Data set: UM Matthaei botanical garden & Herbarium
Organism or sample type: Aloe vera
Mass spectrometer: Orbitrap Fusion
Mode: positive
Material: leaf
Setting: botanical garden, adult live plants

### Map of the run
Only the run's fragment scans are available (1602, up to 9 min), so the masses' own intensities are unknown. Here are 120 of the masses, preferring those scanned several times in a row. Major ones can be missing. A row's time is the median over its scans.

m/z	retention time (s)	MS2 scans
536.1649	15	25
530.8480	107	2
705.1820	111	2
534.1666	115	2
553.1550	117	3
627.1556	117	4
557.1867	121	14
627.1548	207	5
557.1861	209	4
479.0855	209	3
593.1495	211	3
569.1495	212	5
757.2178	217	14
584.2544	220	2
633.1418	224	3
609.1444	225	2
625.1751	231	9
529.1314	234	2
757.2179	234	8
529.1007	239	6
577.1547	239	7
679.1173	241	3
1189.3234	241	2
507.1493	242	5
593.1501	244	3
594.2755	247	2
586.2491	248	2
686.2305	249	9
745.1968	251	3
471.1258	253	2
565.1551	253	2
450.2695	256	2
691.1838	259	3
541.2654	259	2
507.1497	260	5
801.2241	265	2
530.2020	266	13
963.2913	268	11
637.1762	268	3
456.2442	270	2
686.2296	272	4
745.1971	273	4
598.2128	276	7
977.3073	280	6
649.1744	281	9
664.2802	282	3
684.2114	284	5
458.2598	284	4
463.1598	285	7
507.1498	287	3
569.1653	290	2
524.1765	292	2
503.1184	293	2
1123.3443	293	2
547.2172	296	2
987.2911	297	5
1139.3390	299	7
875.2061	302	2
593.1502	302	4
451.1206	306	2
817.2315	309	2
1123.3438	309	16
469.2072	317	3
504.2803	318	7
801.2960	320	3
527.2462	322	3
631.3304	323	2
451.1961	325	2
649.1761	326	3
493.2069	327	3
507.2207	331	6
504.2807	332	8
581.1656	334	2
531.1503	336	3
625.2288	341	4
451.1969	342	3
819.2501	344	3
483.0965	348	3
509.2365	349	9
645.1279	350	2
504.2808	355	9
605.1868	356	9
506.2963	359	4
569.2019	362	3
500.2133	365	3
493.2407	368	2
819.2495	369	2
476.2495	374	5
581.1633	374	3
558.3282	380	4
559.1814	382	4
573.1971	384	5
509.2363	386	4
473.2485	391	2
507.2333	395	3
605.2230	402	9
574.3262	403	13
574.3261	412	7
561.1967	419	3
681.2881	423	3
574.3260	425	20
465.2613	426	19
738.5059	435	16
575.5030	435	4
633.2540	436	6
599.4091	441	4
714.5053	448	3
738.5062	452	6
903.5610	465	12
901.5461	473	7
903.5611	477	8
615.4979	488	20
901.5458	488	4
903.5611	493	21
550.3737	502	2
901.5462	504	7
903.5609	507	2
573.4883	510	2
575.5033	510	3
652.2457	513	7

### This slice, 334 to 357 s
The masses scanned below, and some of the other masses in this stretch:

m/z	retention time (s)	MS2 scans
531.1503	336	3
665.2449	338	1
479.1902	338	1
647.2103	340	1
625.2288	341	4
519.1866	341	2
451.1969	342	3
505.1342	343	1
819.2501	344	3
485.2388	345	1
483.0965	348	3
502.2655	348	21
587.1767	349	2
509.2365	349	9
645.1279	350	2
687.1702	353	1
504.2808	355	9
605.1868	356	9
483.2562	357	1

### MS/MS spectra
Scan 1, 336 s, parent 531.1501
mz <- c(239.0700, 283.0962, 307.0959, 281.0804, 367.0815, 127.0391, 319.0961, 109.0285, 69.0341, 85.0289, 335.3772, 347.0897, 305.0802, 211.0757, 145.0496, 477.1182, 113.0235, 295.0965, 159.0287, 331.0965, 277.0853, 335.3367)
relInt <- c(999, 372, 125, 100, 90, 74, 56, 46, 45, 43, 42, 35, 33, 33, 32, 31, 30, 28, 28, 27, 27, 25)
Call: Best ion formula, uncertain: C26H27O12+. (p = 0.61).
Assigned peaks:
- 69.0341 C4H5O+
- 85.0289 C4H5O2+
- 109.0285 C6H5O2+
- 127.0391 C6H7O3+
- 239.0700 C15H11O3+
- 281.0804 C17H13O4+
- 283.0962 C17H15O4+
- 307.0959 C19H15O4+
- 319.0961 C20H15O4+
- 367.0815 C20H15O7+

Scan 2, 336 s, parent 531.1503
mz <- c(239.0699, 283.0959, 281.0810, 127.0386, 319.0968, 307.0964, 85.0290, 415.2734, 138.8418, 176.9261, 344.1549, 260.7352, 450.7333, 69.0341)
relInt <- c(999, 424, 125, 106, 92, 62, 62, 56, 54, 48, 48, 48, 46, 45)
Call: Best ion formula, uncertain: C26H27O12+. (p = 0.61).
Assigned peaks:
- 69.0341 C4H5O+
- 85.0290 C4H5O2+
- 127.0386 C6H7O3+
- 239.0699 C15H11O3+
- 281.0810 C17H13O4+
- 283.0959 C17H15O4+
- 307.0964 C19H15O4+
- 319.0968 C20H15O4+

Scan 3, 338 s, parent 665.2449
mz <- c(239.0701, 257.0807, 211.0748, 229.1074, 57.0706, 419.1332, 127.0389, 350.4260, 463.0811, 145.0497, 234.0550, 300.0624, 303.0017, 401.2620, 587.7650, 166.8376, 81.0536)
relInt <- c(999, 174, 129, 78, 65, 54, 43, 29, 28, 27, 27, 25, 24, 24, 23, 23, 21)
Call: Likely formula C32H40O15 ([M+H]+, ion C32H41O15+). This scan alone may not settle the call. (p = 0.85).
Assigned peaks:
- 57.0706 C4H9+
- 127.0389 C6H7O3+
- 211.0748 C14H11O2+
- 229.1074 C11H17O5+
- 239.0701 C15H11O3+
- 257.0807 C15H13O4+
- 419.1332 C21H23O9+

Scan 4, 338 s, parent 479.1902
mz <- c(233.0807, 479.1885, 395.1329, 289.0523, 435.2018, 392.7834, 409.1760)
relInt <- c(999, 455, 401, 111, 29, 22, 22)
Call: Likely formula C22H32O10 ([M+Na]+, ion C22H32NaO10+). This scan alone may not settle the call. (p = 0.89).
Candidates for C22H32O10 [M+Na]+, with the chance of each:
- CC1=CC(=O)CC(C)(C)C1C=CC(C)OC1OC(COC(=O)CC(=O)O)C(O)C(O)C1O (in silico) (13%)
- something else (87%)
Assigned peaks:
- 233.0807 C13H13O4+
- 289.0523 C9H14NaO9+
- 479.1885 C22H32NaO10+ precursor

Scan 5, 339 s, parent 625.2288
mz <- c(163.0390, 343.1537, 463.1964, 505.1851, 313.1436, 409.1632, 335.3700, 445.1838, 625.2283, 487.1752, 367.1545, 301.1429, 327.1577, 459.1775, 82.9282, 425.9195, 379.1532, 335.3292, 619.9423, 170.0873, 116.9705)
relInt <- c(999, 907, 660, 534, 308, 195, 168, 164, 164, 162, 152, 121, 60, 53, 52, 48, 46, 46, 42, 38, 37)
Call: Best ion formula, uncertain: C33H37O12+. (p = 0.51).
Assigned peaks:
- 163.0390 C9H7O3+
- 301.1429 C18H21O4+
- 313.1436 C19H21O4+
- 343.1537 C20H23O5+
- 367.1545 C22H23O5+
- 379.1532 C23H23O5+
- 409.1632 C24H25O6+
- 445.1838 C24H29O8+
- 463.1964 C24H31O9+
- 487.1752 C29H27O7+
- 505.1851 C29H29O8+
- 625.2283 C33H37O12+ precursor

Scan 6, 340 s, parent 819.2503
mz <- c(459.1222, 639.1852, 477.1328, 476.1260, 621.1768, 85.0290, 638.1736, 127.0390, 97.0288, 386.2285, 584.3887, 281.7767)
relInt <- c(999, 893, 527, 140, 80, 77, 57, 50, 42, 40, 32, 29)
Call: Likely formula C42H42O17 ([M+H]+, ion C42H43O17+). (p = 0.71). Class: Anthracenes.
Assigned peaks:
- 85.0290 C4H5O2+
- 97.0288 C5H5O2+
- 127.0390 C6H7O3+
- 459.1222 C30H19O5+
- 476.1260 C30H20O6+•
- 477.1328 C30H21O6+
- 621.1768 C36H29O10+
- 639.1852 C36H31O11+

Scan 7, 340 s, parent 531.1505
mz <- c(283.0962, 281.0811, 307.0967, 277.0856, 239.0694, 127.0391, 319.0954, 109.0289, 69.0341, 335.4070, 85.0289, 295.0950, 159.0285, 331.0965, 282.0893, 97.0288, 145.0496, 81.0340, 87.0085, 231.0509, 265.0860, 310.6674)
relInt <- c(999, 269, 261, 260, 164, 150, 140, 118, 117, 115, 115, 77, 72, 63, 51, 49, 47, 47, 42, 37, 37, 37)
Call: Likely formula C26H26O12 ([M+H]+, ion C26H27O12+). (p = 0.84).
Assigned peaks:
- 69.0341 C4H5O+
- 81.0340 C5H5O+
- 85.0289 C4H5O2+
- 87.0085 C3H3O3+
- 97.0288 C5H5O2+
- 109.0289 C6H5O2+
- 127.0391 C6H7O3+
- 145.0496 C6H9O4+
- 159.0285 C6H7O5+
- 239.0694 C15H11O3+
- 277.0856 C18H13O3+
- 281.0811 C17H13O4+
- 283.0962 C17H15O4+
- 307.0967 C19H15O4+
- 319.0954 C20H15O4+
- 331.0965 C21H15O4+

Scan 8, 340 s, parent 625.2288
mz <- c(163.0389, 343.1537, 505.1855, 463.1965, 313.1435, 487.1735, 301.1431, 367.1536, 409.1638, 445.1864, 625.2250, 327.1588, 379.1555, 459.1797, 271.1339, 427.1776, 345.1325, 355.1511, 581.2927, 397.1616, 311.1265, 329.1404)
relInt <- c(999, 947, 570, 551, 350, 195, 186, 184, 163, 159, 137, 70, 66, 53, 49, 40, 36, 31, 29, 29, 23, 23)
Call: Best ion formula, uncertain: C33H37O12+. (p = 0.51).
Assigned peaks:
- 163.0389 C9H7O3+
- 271.1339 C17H19O3+
- 301.1431 C18H21O4+
- 313.1435 C19H21O4+
- 327.1588 C20H23O4+
- 343.1537 C20H23O5+
- 367.1536 C22H23O5+
- 379.1555 C23H23O5+
- 409.1638 C24H25O6+
- 445.1864 C24H29O8+
- 459.1797 C28H27O6+
- 463.1965 C24H31O9+
- 487.1735 C29H27O7+
- 505.1855 C29H29O8+
- 625.2250 C33H37O12+ precursor

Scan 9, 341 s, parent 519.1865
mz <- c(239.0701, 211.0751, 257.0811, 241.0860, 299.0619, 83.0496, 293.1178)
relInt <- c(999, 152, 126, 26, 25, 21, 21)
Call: Ion formula C26H31O11+; adduct and structure open. (p = 0.96).
Assigned peaks:
- 211.0751 C14H11O2+
- 239.0701 C15H11O3+
- 257.0811 C15H13O4+

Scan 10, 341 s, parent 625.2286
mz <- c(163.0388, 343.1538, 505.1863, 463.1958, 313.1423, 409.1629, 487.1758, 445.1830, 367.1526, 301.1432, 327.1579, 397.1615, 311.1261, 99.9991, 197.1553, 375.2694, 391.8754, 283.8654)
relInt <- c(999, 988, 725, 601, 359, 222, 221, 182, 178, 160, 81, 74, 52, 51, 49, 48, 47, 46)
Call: Best ion formula, uncertain: C33H37O12+. (p = 0.51).
Assigned peaks:
- 163.0388 C9H7O3+
- 301.1432 C18H21O4+
- 313.1423 C19H21O4+
- 327.1579 C20H23O4+
- 343.1538 C20H23O5+
- 367.1526 C22H23O5+
- 409.1629 C24H25O6+
- 463.1958 C24H31O9+
- 487.1758 C29H27O7+
- 505.1863 C29H29O8+

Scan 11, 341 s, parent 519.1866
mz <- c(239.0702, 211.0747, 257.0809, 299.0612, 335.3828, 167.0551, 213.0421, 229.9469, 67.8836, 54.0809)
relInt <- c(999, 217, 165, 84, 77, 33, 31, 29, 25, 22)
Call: Likely formula C26H30O11 ([M+H]+, ion C26H31O11+). (p = 0.70).
Assigned peaks:
- 211.0747 C14H11O2+
- 239.0702 C15H11O3+
- 257.0809 C15H13O4+
- 299.0612 C9H15O11+

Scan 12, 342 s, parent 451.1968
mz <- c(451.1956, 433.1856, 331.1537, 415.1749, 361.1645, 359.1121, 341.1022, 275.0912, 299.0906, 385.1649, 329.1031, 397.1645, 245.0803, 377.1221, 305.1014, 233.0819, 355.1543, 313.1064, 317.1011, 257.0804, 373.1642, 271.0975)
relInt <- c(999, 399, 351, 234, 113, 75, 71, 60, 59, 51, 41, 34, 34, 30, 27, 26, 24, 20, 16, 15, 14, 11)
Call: Likely formula C23H30O9 ([M+H]+, ion C23H31O9+). (p = 0.89).
Candidates for C23H30O9 [M+H]+, with the chance of each:
- CCCCOc1cc(C)c2c(=O)cc(CC(C)=O)oc2c1C1OC(CO)C(O)C(O)C1O (35%)
- something else (65%)
Assigned peaks:
- 233.0819 C13H13O4+
- 245.0803 C14H13O4+
- 275.0912 C15H15O5+
- 305.1014 C16H17O6+
- 317.1011 C17H17O6+
- 331.1537 C19H23O5+
- 355.1543 C21H23O5+
- 361.1645 C20H25O6+ (C3H6O3 lost)
- 377.1221 C19H21O8+ (C4H10O lost)
- 385.1649 C22H25O6+
- 397.1645 C23H25O6+ (3 H2O lost)
- 415.1749 C23H27O7+ (2 H2O lost)
- 433.1856 C23H29O8+ (H2O lost)
- 451.1956 C23H31O9+ precursor

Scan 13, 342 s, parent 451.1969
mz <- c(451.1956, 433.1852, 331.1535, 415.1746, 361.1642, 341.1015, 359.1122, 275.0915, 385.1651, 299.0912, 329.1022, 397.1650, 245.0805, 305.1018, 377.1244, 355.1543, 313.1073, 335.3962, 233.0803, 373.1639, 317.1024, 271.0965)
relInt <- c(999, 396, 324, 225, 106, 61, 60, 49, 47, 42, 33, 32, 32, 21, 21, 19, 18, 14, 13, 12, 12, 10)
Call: Likely formula C23H30O9 ([M+H]+, ion C23H31O9+). (p = 0.89).
Candidates for C23H30O9 [M+H]+, with the chance of each:
- CCCCOc1cc(C)c2c(=O)cc(CC(C)=O)oc2c1C1OC(CO)C(O)C(O)C1O (35%)
- something else (65%)
Assigned peaks:
- 245.0805 C14H13O4+
- 275.0915 C15H15O5+
- 305.1018 C16H17O6+
- 331.1535 C19H23O5+
- 355.1543 C21H23O5+
- 361.1642 C20H25O6+ (C3H6O3 lost)
- 377.1244 C19H21O8+ (C4H10O lost)
- 385.1651 C22H25O6+
- 397.1650 C23H25O6+ (3 H2O lost)
- 415.1746 C23H27O7+ (2 H2O lost)
- 433.1852 C23H29O8+ (H2O lost)
- 451.1956 C23H31O9+ precursor

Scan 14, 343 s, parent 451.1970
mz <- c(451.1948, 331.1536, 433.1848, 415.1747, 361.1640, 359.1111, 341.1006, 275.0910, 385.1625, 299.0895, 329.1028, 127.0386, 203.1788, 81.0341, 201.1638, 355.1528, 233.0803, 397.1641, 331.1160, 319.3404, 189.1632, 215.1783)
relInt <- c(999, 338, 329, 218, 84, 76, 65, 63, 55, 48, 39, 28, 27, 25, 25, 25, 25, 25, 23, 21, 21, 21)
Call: Likely formula C23H30O9 ([M+H]+, ion C23H31O9+). (p = 0.88).
Candidates for C23H30O9 [M+H]+, with the chance of each:
- CCCCOc1cc(C)c2c(=O)cc(CC(C)=O)oc2c1C1OC(CO)C(O)C(O)C1O (35%)
- something else (65%)
Assigned peaks:
- 81.0341 C5H5O+
- 127.0386 C6H7O3+
- 189.1632 C14H21+
- 201.1638 C15H21+
- 203.1788 C15H23+
- 233.0803 C13H13O4+
- 275.0910 C15H15O5+
- 331.1536 C19H23O5+
- 355.1528 C21H23O5+
- 361.1640 C20H25O6+ (C3H6O3 lost)
- 397.1641 C23H25O6+ (3 H2O lost)
- 415.1747 C23H27O7+ (2 H2O lost)
- 433.1848 C23H29O8+ (H2O lost)
- 451.1948 C23H31O9+ precursor

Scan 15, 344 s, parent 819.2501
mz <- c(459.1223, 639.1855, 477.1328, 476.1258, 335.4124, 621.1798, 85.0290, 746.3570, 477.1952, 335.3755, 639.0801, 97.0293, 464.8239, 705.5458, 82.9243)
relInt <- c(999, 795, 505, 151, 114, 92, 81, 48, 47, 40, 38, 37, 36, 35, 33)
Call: Likely formula C42H42O17 ([M+H]+, ion C42H43O17+). (p = 0.71). Class: Anthracenes.
Assigned peaks:
- 85.0290 C4H5O2+
- 459.1223 C30H19O5+
- 476.1258 C30H20O6+•
- 477.1328 C30H21O6+
- 621.1798 C29H33O15+
- 639.1855 C36H31O11+

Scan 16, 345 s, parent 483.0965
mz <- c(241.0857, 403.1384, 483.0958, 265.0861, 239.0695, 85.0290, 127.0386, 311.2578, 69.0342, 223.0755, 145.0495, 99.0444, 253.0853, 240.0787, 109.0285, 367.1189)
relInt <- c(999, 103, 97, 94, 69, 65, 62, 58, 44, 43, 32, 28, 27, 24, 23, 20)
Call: Neutral losses: SO3 to 403.1384. Low-mass fragments fit 85.0290 C4H5O2+. Formula candidates: C21H25O9P2+, score 0.12. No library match.

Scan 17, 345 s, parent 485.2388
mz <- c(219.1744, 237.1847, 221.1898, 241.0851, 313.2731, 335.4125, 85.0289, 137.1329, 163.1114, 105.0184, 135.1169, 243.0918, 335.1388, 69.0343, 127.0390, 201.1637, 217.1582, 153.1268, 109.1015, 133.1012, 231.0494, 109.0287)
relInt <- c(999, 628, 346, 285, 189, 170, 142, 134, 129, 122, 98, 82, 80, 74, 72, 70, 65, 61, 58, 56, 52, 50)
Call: Best ion formula, uncertain: C24H37O10+. (p = 0.82).
Assigned peaks:
- 69.0343 C4H5O+
- 85.0289 C4H5O2+
- 105.0184 C3H5O4+
- 109.0287 C6H5O2+
- 109.1015 C8H13+
- 127.0390 C6H7O3+
- 133.1012 C10H13+
- 135.1169 C10H15+
- 137.1329 C10H17+
- 153.1268 C10H17O+
- 163.1114 C11H15O+
- 201.1637 C15H21+
- 217.1582 C15H21O+
- 219.1744 C15H23O+
- 221.1898 C15H25O+
- 231.0494 C9H11O7+
- 237.1847 C15H25O2+
- 241.0851 C15H13O3+

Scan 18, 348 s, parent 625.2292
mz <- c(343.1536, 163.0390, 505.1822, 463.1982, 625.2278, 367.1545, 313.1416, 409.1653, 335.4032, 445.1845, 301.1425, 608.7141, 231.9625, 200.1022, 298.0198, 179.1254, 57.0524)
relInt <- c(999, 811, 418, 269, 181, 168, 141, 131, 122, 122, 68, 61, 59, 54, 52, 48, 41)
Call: Best ion formula, uncertain: C33H37O12+. (p = 0.51).
Assigned peaks:
- 163.0390 C9H7O3+
- 301.1425 C18H21O4+
- 343.1536 C20H23O5+
- 367.1545 C22H23O5+
- 409.1653 C24H25O6+
- 445.1845 C24H29O8+
- 463.1982 C24H31O9+
- 625.2278 C33H37O12+ precursor

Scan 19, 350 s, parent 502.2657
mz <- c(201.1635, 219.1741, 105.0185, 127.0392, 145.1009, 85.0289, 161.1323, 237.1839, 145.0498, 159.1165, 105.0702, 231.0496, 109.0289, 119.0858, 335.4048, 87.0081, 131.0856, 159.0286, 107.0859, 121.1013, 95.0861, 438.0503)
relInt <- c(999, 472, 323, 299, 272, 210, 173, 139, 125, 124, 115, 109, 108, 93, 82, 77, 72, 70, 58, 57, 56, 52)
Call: Likely formula C24H36O10 ([M+NH4]+, ion C24H40NO10+). (p = 0.97). Class: Prenol lipids.
Assigned peaks:
- 85.0289 C4H5O2+
- 87.0081 C3H3O3+
- 95.0861 C7H11+
- 105.0185 C3H5O4+
- 105.0702 C8H9+
- 107.0859 C8H11+
- 109.0289 C6H5O2+
- 119.0858 C9H11+
- 121.1013 C9H13+
- 127.0392 C6H7O3+
- 131.0856 C10H11+
- 145.0498 C6H9O4+
- 145.1009 C11H13+
- 159.0286 C6H7O5+
- 159.1165 C12H15+
- 161.1323 C12H17+
- 201.1635 C15H21+
- 219.1741 C15H23O+
- 231.0496 C9H11O7+
- 237.1839 C15H25O2+

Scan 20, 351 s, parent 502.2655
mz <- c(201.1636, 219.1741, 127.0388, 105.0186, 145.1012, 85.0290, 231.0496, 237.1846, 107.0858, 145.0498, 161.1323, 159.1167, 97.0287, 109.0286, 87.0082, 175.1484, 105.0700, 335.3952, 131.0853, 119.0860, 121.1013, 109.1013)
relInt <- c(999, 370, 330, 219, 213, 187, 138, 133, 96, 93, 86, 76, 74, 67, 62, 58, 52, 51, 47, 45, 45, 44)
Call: Likely formula C24H36O10 ([M+NH4]+, ion C24H40NO10+). (p = 0.96). Class: Prenol lipids.
Assigned peaks:
- 85.0290 C4H5O2+
- 87.0082 C3H3O3+
- 97.0287 C5H5O2+
- 105.0186 C3H5O4+
- 105.0700 C8H9+
- 107.0858 C8H11+
- 109.0286 C6H5O2+
- 109.1013 C8H13+
- 119.0860 C9H11+
- 121.1013 C9H13+
- 127.0388 C6H7O3+
- 131.0853 C10H11+
- 145.0498 C6H9O4+
- 145.1012 C11H13+
- 159.1167 C12H15+
- 161.1323 C12H17+
- 175.1484 C13H19+
- 201.1636 C15H21+
- 219.1741 C15H23O+
- 231.0496 C9H11O7+
- 237.1846 C15H25O2+

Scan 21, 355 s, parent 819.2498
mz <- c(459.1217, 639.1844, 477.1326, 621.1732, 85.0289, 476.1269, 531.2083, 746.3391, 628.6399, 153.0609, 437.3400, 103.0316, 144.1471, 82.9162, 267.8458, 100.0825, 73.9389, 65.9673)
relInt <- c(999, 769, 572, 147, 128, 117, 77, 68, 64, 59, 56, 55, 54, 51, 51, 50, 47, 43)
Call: Best ion formula, uncertain: C42H43O17+. (p = 0.78). Class: Anthracenes.
Assigned peaks:
- 85.0289 C4H5O2+
- 459.1217 C30H19O5+
- 476.1269 C30H20O6+•
- 477.1326 C30H21O6+
- 621.1732 C36H29O10+
- 639.1844 C36H31O11+

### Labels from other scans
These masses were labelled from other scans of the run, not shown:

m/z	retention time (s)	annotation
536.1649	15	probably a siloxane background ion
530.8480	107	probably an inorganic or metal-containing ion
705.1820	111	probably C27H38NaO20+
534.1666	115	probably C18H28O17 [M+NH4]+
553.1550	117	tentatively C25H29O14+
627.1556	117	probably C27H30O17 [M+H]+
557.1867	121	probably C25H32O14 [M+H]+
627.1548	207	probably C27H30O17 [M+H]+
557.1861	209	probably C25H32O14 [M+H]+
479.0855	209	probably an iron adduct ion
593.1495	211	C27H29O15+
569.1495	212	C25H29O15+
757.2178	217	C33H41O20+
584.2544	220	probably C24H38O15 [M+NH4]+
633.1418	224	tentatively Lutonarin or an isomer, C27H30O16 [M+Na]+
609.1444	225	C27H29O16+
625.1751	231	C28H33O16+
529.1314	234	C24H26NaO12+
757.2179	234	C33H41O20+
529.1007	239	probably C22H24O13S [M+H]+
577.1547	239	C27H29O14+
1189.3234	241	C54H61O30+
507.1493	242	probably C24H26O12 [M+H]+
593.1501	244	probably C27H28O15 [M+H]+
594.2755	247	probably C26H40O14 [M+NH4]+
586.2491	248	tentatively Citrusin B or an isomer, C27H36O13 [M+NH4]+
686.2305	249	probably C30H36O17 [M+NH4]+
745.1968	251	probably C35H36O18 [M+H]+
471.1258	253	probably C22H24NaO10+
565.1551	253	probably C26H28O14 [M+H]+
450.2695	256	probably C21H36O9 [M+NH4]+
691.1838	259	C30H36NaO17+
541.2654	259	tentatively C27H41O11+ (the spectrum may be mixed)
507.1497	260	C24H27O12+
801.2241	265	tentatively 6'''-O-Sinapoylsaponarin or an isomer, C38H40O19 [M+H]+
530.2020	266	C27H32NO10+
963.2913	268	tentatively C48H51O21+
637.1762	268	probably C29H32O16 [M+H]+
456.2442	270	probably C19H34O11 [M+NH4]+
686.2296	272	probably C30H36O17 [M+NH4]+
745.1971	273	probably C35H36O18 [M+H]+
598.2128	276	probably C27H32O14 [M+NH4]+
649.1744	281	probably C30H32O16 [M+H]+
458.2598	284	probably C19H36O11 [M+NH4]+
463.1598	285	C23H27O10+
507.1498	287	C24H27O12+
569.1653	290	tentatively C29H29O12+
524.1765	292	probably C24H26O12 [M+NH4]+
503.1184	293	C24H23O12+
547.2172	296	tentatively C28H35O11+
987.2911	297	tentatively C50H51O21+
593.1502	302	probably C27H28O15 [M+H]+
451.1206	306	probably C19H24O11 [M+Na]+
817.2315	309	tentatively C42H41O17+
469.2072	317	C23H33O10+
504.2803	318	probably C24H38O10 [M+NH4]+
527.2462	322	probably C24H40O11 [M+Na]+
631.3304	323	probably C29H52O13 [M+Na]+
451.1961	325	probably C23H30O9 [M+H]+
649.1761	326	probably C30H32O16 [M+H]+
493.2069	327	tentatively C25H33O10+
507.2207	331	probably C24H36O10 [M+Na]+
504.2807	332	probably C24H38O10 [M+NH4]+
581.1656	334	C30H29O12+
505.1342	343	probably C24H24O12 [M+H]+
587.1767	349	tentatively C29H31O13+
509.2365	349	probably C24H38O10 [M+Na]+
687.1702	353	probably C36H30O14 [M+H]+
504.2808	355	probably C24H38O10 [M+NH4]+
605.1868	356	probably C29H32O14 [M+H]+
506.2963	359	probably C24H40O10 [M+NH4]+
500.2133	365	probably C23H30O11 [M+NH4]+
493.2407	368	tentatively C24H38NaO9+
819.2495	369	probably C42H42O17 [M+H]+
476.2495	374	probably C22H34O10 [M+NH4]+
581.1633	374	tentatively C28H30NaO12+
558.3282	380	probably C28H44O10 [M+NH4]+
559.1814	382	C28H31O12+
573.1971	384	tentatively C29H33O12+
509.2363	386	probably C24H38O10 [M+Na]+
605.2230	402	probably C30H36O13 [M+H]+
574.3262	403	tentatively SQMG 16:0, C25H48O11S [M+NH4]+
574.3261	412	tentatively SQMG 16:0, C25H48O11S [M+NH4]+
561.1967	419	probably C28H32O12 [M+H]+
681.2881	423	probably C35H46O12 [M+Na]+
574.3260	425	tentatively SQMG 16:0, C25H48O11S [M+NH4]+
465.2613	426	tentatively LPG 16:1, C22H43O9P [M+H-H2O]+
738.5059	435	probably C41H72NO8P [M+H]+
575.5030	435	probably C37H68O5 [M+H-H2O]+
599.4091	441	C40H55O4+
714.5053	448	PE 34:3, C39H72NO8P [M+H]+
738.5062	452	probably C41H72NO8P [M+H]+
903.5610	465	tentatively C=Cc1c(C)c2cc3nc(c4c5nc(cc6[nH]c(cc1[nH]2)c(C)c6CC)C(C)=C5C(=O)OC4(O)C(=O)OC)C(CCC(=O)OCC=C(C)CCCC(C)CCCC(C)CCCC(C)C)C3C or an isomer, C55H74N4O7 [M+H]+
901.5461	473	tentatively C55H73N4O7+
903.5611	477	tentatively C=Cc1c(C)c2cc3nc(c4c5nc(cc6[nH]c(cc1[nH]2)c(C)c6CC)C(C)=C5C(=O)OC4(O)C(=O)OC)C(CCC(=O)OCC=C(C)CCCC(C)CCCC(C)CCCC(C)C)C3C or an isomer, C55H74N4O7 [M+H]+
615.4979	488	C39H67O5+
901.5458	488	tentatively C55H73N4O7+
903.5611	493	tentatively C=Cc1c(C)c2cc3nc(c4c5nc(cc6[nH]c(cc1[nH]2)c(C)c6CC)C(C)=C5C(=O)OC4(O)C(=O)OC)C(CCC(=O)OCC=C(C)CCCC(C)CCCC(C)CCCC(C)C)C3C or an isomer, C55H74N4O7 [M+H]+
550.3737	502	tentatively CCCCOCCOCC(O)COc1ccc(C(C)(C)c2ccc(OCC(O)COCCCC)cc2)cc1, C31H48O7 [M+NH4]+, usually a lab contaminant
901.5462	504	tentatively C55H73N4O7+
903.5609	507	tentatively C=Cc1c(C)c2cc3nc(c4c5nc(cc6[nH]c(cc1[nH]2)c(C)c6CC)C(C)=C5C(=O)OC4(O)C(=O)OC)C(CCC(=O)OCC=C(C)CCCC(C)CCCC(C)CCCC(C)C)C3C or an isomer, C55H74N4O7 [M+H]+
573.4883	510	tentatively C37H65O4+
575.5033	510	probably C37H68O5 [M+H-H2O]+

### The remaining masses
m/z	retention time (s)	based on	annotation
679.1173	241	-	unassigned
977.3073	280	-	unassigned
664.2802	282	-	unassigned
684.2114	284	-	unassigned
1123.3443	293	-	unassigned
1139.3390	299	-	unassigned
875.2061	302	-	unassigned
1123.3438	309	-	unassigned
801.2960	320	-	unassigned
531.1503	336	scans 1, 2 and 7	probably C26H26O12 [M+H]+
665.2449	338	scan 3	probably C32H40O15 [M+H]+
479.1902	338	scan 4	probably C22H32O10 [M+Na]+
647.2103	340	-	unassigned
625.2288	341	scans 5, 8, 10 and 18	tentatively C33H37O12+
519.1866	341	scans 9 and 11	probably C26H30O11 [M+H]+
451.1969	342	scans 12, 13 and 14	probably C23H30O9 [M+H]+
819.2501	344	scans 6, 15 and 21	probably C42H42O17 [M+H]+
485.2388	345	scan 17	tentatively C24H37O10+
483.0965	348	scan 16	unassigned
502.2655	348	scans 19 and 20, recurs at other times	probably C24H36O10 [M+NH4]+ (perhaps background, or a peak's tail)
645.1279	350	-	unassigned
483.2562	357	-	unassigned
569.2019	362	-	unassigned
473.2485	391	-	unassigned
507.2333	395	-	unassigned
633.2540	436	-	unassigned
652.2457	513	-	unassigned